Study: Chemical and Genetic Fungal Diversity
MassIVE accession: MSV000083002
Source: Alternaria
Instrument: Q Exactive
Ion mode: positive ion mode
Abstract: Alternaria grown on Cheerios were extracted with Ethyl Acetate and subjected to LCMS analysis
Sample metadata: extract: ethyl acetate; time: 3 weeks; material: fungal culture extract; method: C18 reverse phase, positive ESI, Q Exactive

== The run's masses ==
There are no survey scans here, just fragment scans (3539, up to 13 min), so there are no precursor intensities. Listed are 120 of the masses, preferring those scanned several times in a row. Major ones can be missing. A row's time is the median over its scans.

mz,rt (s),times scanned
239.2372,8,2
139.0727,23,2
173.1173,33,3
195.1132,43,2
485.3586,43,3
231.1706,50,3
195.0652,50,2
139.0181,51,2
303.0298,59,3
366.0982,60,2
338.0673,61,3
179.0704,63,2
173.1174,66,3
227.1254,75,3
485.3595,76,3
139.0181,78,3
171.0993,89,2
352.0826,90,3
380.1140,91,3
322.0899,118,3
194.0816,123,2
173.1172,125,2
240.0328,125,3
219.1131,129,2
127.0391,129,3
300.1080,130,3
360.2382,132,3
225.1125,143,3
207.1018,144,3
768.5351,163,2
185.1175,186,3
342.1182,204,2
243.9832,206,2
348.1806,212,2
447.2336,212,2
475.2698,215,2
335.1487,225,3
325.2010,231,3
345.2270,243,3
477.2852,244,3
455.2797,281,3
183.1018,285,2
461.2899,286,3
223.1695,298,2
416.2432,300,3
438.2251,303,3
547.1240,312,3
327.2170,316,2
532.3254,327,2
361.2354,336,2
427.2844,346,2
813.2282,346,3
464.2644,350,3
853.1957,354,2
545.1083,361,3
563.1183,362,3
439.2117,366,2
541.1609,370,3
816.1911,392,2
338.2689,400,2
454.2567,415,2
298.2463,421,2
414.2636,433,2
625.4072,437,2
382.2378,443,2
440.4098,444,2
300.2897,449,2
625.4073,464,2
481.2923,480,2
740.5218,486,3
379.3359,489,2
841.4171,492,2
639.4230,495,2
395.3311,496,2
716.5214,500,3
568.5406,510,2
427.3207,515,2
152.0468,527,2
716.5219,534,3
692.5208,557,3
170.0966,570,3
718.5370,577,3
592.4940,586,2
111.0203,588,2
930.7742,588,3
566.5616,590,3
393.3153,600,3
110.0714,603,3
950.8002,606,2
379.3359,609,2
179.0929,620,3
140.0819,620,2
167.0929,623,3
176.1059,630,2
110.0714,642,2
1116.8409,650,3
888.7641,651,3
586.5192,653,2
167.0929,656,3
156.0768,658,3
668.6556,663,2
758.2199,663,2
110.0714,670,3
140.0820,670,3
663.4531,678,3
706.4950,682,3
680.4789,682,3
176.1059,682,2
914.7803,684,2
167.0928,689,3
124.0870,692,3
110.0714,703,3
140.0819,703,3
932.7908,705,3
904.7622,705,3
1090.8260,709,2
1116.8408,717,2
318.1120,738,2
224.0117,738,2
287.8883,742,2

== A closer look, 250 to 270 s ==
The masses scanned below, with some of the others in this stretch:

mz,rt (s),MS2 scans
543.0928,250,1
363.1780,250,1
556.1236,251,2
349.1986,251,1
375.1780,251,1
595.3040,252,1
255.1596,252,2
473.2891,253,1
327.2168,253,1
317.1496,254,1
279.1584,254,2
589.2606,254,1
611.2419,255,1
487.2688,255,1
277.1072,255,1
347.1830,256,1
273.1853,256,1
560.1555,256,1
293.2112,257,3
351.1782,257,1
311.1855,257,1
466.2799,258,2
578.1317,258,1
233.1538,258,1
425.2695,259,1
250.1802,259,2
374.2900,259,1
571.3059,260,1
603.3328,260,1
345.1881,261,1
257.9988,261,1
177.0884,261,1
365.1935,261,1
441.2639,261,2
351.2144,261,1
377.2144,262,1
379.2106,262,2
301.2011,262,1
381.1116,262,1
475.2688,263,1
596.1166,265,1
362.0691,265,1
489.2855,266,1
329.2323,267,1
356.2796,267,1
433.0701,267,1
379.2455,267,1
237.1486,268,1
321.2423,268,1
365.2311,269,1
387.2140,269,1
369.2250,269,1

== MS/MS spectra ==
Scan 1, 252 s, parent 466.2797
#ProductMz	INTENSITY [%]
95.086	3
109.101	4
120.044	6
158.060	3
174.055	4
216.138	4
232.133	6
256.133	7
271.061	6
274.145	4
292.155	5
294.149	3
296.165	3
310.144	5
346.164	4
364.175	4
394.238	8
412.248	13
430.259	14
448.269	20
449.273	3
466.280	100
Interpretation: Composition C25H40NO7+; not identified further.
Annotated peaks: 95.086 C7H11+ | 109.101 C8H13+ | 120.044 C7H6NO+ | 158.060 C10H8NO+ | 174.055 C10H8NO2+ | 216.138 C14H18NO+ | 232.133 C14H18NO2+ | 256.133 C16H18NO2+ | 274.145 C16H20NO3+ | 292.155 C16H22NO4+ | 364.175 C19H26NO6+ | 394.238 C25H32NO3+ | 412.248 C25H34NO4+ (loss of 3 H2O) | 430.259 C25H36NO5+ (loss of 2 H2O) | 448.269 C25H38NO6+ (loss of H2O) | 466.280 C25H40NO7+ precursor

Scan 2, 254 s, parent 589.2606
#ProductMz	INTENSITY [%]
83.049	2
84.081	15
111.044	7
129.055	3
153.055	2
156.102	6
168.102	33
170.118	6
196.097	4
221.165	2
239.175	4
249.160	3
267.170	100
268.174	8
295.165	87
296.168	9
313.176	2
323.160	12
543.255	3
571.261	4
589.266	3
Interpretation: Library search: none. Formula: undetermined. Fragments with one fitting formula: 170.118 C9H16NO2+, 156.102 C8H14NO2+, 111.044 C6H7O2+, 84.081 C5H10N+. Possible markers: 84.081 (lysine or pipecolate immonium).

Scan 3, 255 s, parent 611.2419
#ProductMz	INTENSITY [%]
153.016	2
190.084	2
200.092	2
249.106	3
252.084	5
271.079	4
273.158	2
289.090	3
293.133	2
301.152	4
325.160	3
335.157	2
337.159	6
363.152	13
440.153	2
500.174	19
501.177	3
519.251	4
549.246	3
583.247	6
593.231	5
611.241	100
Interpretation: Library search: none. Formula: undetermined. Losses from the precursor: H2O to 593.231, CO to 583.247.

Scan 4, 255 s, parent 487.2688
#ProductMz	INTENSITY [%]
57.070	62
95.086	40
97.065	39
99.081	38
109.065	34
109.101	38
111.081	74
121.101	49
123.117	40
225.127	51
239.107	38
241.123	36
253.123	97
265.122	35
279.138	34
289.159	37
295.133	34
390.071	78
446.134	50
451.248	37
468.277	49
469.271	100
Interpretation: Best ion formula, uncertain: C28H39O7+. This scan alone may not settle the call.
Annotated peaks: 57.070 C4H9+ | 95.086 C7H11+ | 97.065 C6H9O+ | 99.081 C6H11O+ | 109.065 C7H9O+ | 109.101 C8H13+ | 111.081 C7H11O+ | 123.117 C9H15+ | 225.127 C16H17O+ | 239.107 C16H15O2+ | 241.123 C16H17O2+ | 253.123 C17H17O2+ | 265.122 C18H17O2+ | 279.138 C19H19O2+ | 295.133 C19H19O3+ | 451.248 C28H35O5+ (loss of 2 H2O)

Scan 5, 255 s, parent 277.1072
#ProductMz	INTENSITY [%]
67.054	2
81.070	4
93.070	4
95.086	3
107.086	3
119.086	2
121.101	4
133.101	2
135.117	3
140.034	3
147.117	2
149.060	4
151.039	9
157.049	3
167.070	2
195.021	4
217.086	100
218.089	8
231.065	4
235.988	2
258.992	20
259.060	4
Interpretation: C15H17O5+; most likely C15H16O5 as [M+H]+. No structure assigned.
Annotated peaks: 151.039 C8H7O3+ | 217.086 C13H13O3+ (loss of C2H4O2)

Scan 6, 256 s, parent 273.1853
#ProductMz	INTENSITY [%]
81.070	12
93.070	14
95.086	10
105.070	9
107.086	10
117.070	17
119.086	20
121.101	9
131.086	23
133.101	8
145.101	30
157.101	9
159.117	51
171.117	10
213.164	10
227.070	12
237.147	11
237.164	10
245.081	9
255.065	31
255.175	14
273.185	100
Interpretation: Composition C18H25O2+; not identified further.
Annotated peaks: 81.070 C6H9+ | 93.070 C7H9+ | 95.086 C7H11+ | 105.070 C8H9+ | 107.086 C8H11+ | 117.070 C9H9+ | 119.086 C9H11+ | 131.086 C10H11+ | 133.101 C10H13+ | 145.101 C11H13+ | 157.101 C12H13+ | 159.117 C12H15+ | 171.117 C13H15+ | 213.164 C16H21+ (loss of C2H4O2) | 237.164 C18H21+ (loss of 2 H2O) | 255.175 C18H23O+ (loss of H2O) | 273.185 C18H25O2+ precursor

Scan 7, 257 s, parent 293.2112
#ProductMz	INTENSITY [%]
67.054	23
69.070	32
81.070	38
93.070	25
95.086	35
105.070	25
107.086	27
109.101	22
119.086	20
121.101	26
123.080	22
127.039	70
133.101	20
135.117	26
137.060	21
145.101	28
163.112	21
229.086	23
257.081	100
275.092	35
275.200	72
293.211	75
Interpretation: Composition C18H29O3+; not identified further.
Annotated peaks: 67.054 C5H7+ | 69.070 C5H9+ | 81.070 C6H9+ | 93.070 C7H9+ | 95.086 C7H11+ | 105.070 C8H9+ | 107.086 C8H11+ | 109.101 C8H13+ | 119.086 C9H11+ | 123.080 C8H11O+ | 127.039 C6H7O3+ | 133.101 C10H13+ | 135.117 C10H15+ | 137.060 C8H9O2+ | 145.101 C11H13+ | 163.112 C11H15O+ | 275.200 C18H27O2+ (loss of H2O) | 293.211 C18H29O3+ precursor

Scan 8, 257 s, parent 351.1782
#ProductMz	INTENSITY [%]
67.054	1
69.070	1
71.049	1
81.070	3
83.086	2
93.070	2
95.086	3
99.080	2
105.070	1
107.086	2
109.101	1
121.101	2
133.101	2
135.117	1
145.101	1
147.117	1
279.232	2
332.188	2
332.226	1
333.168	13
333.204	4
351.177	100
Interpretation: Best ion formula, uncertain: C17H28NaO6+.
Annotated peaks: 67.054 C5H7+ | 69.070 C5H9+ | 71.049 C4H7O+ | 81.070 C6H9+ | 83.086 C6H11+ | 93.070 C7H9+ | 95.086 C7H11+ | 99.080 C6H11O+ | 105.070 C8H9+ | 107.086 C8H11+ | 109.101 C8H13+ | 133.101 C10H13+ | 135.117 C10H15+ | 145.101 C11H13+ | 147.117 C11H15+ | 333.168 C17H26NaO5+ (loss of H2O) | 351.177 C17H28NaO6+ precursor

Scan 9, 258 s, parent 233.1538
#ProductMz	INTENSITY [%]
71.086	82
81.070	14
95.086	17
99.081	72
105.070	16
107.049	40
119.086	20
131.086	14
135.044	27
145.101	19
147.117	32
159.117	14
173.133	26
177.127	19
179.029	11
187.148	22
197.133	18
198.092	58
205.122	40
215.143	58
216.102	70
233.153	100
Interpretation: Composition C15H21O2+; not identified further.
Annotated peaks: 71.086 C5H11+ | 81.070 C6H9+ | 95.086 C7H11+ | 99.081 C6H11O+ | 105.070 C8H9+ | 107.049 C7H7O+ | 119.086 C9H11+ | 131.086 C10H11+ | 135.044 C8H7O2+ (loss of C7H14) | 145.101 C11H13+ (loss of C4H8O2) | 147.117 C11H15+ (loss of C4H6O2) | 159.117 C12H15+ (loss of C3H6O2) | 173.133 C13H17+ (loss of C2H4O2) | 177.127 C12H17O+ (loss of C3H4O) | 187.148 C14H19+ (loss of CH2O2) | 197.133 C15H17+ (loss of 2 H2O) | 205.122 C13H17O2+ (loss of C2H4) | 215.143 C15H19O+ (loss of H2O) | 233.153 C15H21O2+ precursor
Possible structures for C15H20O2 [M+H]+ (probability): C=C1C(=O)OC2CC3(C)CCCC(=C)C3CC12: 15% | not listed: 85%

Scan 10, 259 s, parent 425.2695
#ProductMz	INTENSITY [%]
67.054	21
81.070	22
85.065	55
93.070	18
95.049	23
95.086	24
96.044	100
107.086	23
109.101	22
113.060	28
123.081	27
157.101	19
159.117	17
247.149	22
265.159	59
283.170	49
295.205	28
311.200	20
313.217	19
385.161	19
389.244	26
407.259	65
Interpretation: Best ion formula, uncertain: C27H37O4+.
Annotated peaks: 67.054 C5H7+ | 81.070 C6H9+ | 85.065 C5H9O+ | 93.070 C7H9+ | 95.049 C6H7O+ | 95.086 C7H11+ | 107.086 C8H11+ | 109.101 C8H13+ | 113.060 C6H9O2+ | 123.081 C8H11O+ | 157.101 C12H13+ | 159.117 C12H15+ | 247.149 C19H19+ | 265.159 C19H21O+ | 283.170 C19H23O2+ | 295.205 C21H27O+ | 311.200 C21H27O2+ | 313.217 C21H29O2+ | 407.259 C27H35O3+ (loss of H2O)

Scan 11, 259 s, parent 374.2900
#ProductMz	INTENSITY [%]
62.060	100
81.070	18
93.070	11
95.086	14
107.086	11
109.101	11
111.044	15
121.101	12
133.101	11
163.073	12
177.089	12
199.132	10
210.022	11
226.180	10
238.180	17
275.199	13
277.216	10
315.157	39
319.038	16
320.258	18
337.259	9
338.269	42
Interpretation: Best ion formula, uncertain: C20H40NO5+.
Annotated peaks: 62.060 C2H8NO+ | 81.070 C6H9+ | 93.070 C7H9+ | 95.086 C7H11+ | 107.086 C8H11+ | 109.101 C8H13+ | 111.044 C6H7O2+ | 133.101 C10H13+ | 226.180 C13H24NO2+ | 277.216 C18H29O2+ | 320.258 C20H34NO2+ (loss of 3 H2O) | 338.269 C20H36NO3+ (loss of 2 H2O)

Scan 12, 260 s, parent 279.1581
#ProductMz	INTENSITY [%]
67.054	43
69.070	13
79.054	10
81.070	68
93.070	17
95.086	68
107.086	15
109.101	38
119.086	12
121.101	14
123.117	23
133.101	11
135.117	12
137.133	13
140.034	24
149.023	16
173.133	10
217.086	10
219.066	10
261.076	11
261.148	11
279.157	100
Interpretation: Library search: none. Candidate ion formulas, none certain: C10H24N4O3P+ 0.73. If right, neutral C10H23N4O3P, [M+H]+. Assuming C10H24N4O3P+: fragment formulas: 109.101 C8H13+, 107.086 C8H11+, 95.086 C7H11+, 93.070 C7H9+, 81.070 C6H9+, 79.054 C6H7+, 69.070 C5H9+, 67.054 C5H7+. Losses from the precursor: H2O to 261.148.

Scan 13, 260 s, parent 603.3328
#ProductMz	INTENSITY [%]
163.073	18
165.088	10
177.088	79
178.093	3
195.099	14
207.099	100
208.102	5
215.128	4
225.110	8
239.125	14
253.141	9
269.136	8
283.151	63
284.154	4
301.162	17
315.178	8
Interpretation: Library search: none. Formula: undetermined.

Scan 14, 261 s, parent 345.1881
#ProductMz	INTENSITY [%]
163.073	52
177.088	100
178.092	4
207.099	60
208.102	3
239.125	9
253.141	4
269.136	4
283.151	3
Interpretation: Best ion formula, uncertain: C13H25N6O5+. This ion alone may not settle the call.
Annotated peaks: 163.073 C6H7N6+ | 177.088 C7H9N6+ | 239.125 C9H15N6O2+ | 269.136 C10H17N6O3+ (loss of C3H8O2)

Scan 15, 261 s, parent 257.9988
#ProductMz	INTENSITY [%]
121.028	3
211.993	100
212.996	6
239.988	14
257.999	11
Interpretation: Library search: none. Candidate ion formulas, none certain: C10H9ClNO3S+ 0.30; C7H4N3O8+ 0.30. Losses from the precursor: H2O to 239.988, CH2O2 to 211.993.

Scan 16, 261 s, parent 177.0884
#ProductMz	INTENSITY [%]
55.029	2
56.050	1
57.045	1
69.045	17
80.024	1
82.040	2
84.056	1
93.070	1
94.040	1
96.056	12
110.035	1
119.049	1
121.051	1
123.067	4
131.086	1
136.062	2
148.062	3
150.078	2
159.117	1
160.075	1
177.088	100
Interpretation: C7H9N6+; most likely C7H8N6 as [M+H]+. No structure assigned.
Annotated peaks: 55.029 C2H3N2+ | 56.050 C3H6N+ | 57.045 C2H5N2+ | 69.045 C3H5N2+ | 80.024 C3H2N3+ (loss of C4H7N3) | 82.040 C3H4N3+ (loss of C4H5N3) | 84.056 C3H6N3+ (loss of C4H3N3) | 94.040 C4H4N3+ (loss of C3H5N3) | 96.056 C4H6N3+ (loss of C3H3N3) | 121.051 C5H5N4+ (loss of C2H4N2) | 123.067 C5H7N4+ (loss of C2H2N2) | 136.062 C5H6N5+ (loss of C2H3N) | 148.062 C6H6N5+ (loss of CH3N) | 150.078 C6H8N5+ (loss of HCN) | 177.088 C7H9N6+ precursor

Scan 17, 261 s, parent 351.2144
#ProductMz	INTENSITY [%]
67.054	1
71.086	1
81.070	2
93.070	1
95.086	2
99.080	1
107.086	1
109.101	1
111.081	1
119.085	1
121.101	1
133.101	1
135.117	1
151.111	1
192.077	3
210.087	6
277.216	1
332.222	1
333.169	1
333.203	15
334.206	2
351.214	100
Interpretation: Best ion formula, uncertain: C18H32NaO5+.
Annotated peaks: 67.054 C5H7+ | 71.086 C5H11+ | 81.070 C6H9+ | 93.070 C7H9+ | 95.086 C7H11+ | 99.080 C6H11O+ | 107.086 C8H11+ | 109.101 C8H13+ | 111.081 C7H11O+ | 119.085 C9H11+ | 133.101 C10H13+ | 135.117 C10H15+ | 151.111 C10H15O+ | 277.216 C18H29O2+ | 333.203 C18H30NaO4+ (loss of H2O) | 351.214 C18H32NaO5+ precursor

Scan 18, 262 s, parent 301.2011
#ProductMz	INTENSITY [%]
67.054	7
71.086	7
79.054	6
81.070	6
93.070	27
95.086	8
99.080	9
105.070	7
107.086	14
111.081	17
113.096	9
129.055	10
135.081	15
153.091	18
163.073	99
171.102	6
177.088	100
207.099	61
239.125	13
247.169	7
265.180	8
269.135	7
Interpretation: Best ion formula, uncertain: C16H29O5+. This scan alone may not settle the call. Some main peaks are unassigned, so the spectrum may be mixed.

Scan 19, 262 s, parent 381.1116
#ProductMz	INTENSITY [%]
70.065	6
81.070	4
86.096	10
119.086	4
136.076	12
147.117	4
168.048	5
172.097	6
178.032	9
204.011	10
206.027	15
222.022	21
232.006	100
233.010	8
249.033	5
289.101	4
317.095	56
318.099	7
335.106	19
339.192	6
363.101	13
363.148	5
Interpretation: C17H21N2O6S+; most likely C17H20N2O6S as [M+H]+. No structure assigned. Likely class: Carboxylic acids and derivatives.
Annotated peaks: 70.065 C4H8N+ | 86.096 C5H12N+ | 136.076 C8H10NO+ | 168.048 C8H10NOS+ | 172.097 C8H14NO3+ | 178.032 C9H8NOS+ | 204.011 C10H6NO2S+ | 206.027 C10H8NO2S+ | 222.022 C10H8NO3S+ | 232.006 C11H6NO3S+ | 249.033 C11H9N2O3S+ | 289.101 C15H17N2O2S+ (loss of C2H4O4) | 317.095 C16H17N2O3S+ (loss of CH2O2 + H2O) | 335.106 C16H19N2O4S+ (loss of CH2O2) | 363.101 C17H19N2O5S+ (loss of H2O)

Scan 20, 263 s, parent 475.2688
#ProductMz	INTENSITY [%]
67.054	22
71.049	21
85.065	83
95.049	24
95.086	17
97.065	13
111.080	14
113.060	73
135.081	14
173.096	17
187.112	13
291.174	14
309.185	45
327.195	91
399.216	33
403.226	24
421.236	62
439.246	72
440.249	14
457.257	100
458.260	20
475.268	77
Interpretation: Composition C27H39O7+; not identified further.
Annotated peaks: 67.054 C5H7+ | 71.049 C4H7O+ | 85.065 C5H9O+ | 95.049 C6H7O+ | 95.086 C7H11+ | 97.065 C6H9O+ | 111.080 C7H11O+ | 113.060 C6H9O2+ | 135.081 C9H11O+ | 173.096 C12H13O+ | 187.112 C13H15O+ | 309.185 C21H25O2+ | 327.195 C21H27O3+ | 399.216 C24H31O5+ (loss of C3H8O2) | 403.226 C27H31O3+ | 421.236 C27H33O4+ (loss of 3 H2O) | 475.268 C27H39O7+ precursor

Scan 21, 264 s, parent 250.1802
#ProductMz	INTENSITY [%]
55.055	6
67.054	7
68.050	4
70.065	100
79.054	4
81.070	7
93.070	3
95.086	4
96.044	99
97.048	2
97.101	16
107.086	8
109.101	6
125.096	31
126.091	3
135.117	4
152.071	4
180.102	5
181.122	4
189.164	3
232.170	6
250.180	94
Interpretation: [M+H]+ of C15H23NO2; best candidate, uncertain: 1-(2,3-dihydro-1H-pyrrol-1-yl)-2-methyldec-8-ene-1,3-dione, CC=CCCCCC(=O)C(C)C(=O)N1C=CCC1. Likely class: Organooxygen compounds.
Annotated peaks: 55.055 C4H7+ | 67.054 C5H7+ | 68.050 C4H6N+ | 70.065 C4H8N+ | 81.070 C6H9+ | 95.086 C7H11+ | 96.044 C5H6NO+ | 97.101 C7H13+ | 107.086 C8H11+ | 109.101 C8H13+ | 125.096 C8H13O+ | 180.102 C10H14NO2+ (loss of C5H10) | 181.122 C11H17O2+ (loss of C4H7N) | 232.170 C15H22NO+ (loss of H2O) | 250.180 C15H24NO2+ precursor
Possible structures for C15H23NO2 [M+H]+ (probability): 1-(2,3-dihydro-1H-pyrrol-1-yl)-2-methyldec-8-ene-1,3-dione, CC=CCCCCC(=O)C(C)C(=O)N1C=CCC1: 51% | not listed: 49%

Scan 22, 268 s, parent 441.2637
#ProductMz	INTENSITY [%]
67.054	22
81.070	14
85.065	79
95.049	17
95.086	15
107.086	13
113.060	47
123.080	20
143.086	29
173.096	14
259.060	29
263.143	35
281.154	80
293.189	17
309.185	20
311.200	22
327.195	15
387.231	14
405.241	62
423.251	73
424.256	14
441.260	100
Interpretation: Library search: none. Formula: undetermined. Losses from the precursor: 3 H2O to 387.231. Fragments with one fitting formula: 143.086 C11H11+, 123.080 C8H11O+, 113.060 C6H9O2+, 107.086 C8H11+, 95.086 C7H11+, 95.049 C6H7O+, 85.065 C5H9O+, 81.070 C6H9+, 67.054 C5H7+.

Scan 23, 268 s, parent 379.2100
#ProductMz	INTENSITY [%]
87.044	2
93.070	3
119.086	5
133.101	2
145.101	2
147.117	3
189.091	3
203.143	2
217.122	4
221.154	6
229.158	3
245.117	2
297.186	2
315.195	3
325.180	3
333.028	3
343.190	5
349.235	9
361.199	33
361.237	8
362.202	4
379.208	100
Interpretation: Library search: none. Formula: undetermined. Losses from the precursor: H2O to 361.199, 2 H2O to 343.190. Fragments with one fitting formula: 147.117 C11H15+, 145.101 C11H13+, 133.101 C10H13+, 119.086 C9H11+, 93.070 C7H9+, 87.044 C4H7O2+.

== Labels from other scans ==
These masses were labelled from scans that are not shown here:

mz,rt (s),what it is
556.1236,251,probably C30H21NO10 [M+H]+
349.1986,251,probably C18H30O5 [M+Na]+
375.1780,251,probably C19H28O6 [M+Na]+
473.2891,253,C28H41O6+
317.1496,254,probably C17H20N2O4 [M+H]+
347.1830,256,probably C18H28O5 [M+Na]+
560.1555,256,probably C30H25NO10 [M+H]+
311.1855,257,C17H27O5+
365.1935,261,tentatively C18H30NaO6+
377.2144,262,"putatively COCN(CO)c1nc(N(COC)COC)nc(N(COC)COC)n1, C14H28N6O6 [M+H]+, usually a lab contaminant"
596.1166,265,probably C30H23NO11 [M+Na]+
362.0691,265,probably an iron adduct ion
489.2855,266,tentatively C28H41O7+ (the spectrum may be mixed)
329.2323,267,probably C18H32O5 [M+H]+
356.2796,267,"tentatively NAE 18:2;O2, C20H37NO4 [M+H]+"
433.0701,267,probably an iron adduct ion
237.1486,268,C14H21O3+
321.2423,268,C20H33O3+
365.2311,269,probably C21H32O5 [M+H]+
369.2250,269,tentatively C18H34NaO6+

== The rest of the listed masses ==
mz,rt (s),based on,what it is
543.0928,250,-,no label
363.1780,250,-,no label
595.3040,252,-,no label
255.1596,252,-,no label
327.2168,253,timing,probably [M+H]+ of the molecule that gives 349.1986 (C18H30O5)
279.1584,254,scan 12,no label
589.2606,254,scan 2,no label
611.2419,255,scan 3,no label
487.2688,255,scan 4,tentatively C28H39O7+
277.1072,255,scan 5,probably C15H16O5 [M+H]+
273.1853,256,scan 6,C18H25O2+
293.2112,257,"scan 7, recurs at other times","C18H29O3+ (perhaps background, or a peak's tail)"
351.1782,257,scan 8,tentatively C17H28NaO6+
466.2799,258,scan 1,C25H40NO7+
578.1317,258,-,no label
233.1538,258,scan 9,C15H21O2+
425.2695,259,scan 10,tentatively C27H37O4+
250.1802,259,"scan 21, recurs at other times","tentatively 1-(2,3-dihydro-1H-pyrrol-1-yl)-2-methyldec-8-ene-1,3-dione, C15H23NO2 [M+H]+ (perhaps background, or a peak's tail)"
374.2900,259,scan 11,tentatively C20H40NO5+
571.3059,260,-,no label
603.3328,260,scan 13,no label
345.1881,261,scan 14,tentatively C13H25N6O5+
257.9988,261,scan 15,no label
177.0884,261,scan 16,probably C7H8N6 [M+H]+
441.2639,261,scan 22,no label
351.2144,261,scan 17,tentatively C18H32NaO5+
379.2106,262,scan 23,no label
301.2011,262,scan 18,tentatively C16H29O5+ (the spectrum may be mixed)
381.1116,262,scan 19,probably C17H20N2O6S [M+H]+
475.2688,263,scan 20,C27H39O7+
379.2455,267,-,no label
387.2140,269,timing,probably [M+Na]+ of the molecule that gives 365.2311 (C21H32O5)

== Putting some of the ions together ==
- At 251 s, 2 masses probably come from one molecule, C18H30O5: 349.1986 [M+Na]+ and 327.2168 [M+H]+.
- At 269 s, 2 masses probably come from one molecule, C21H32O5: 365.2311 [M+H]+ and 387.2140 [M+Na]+.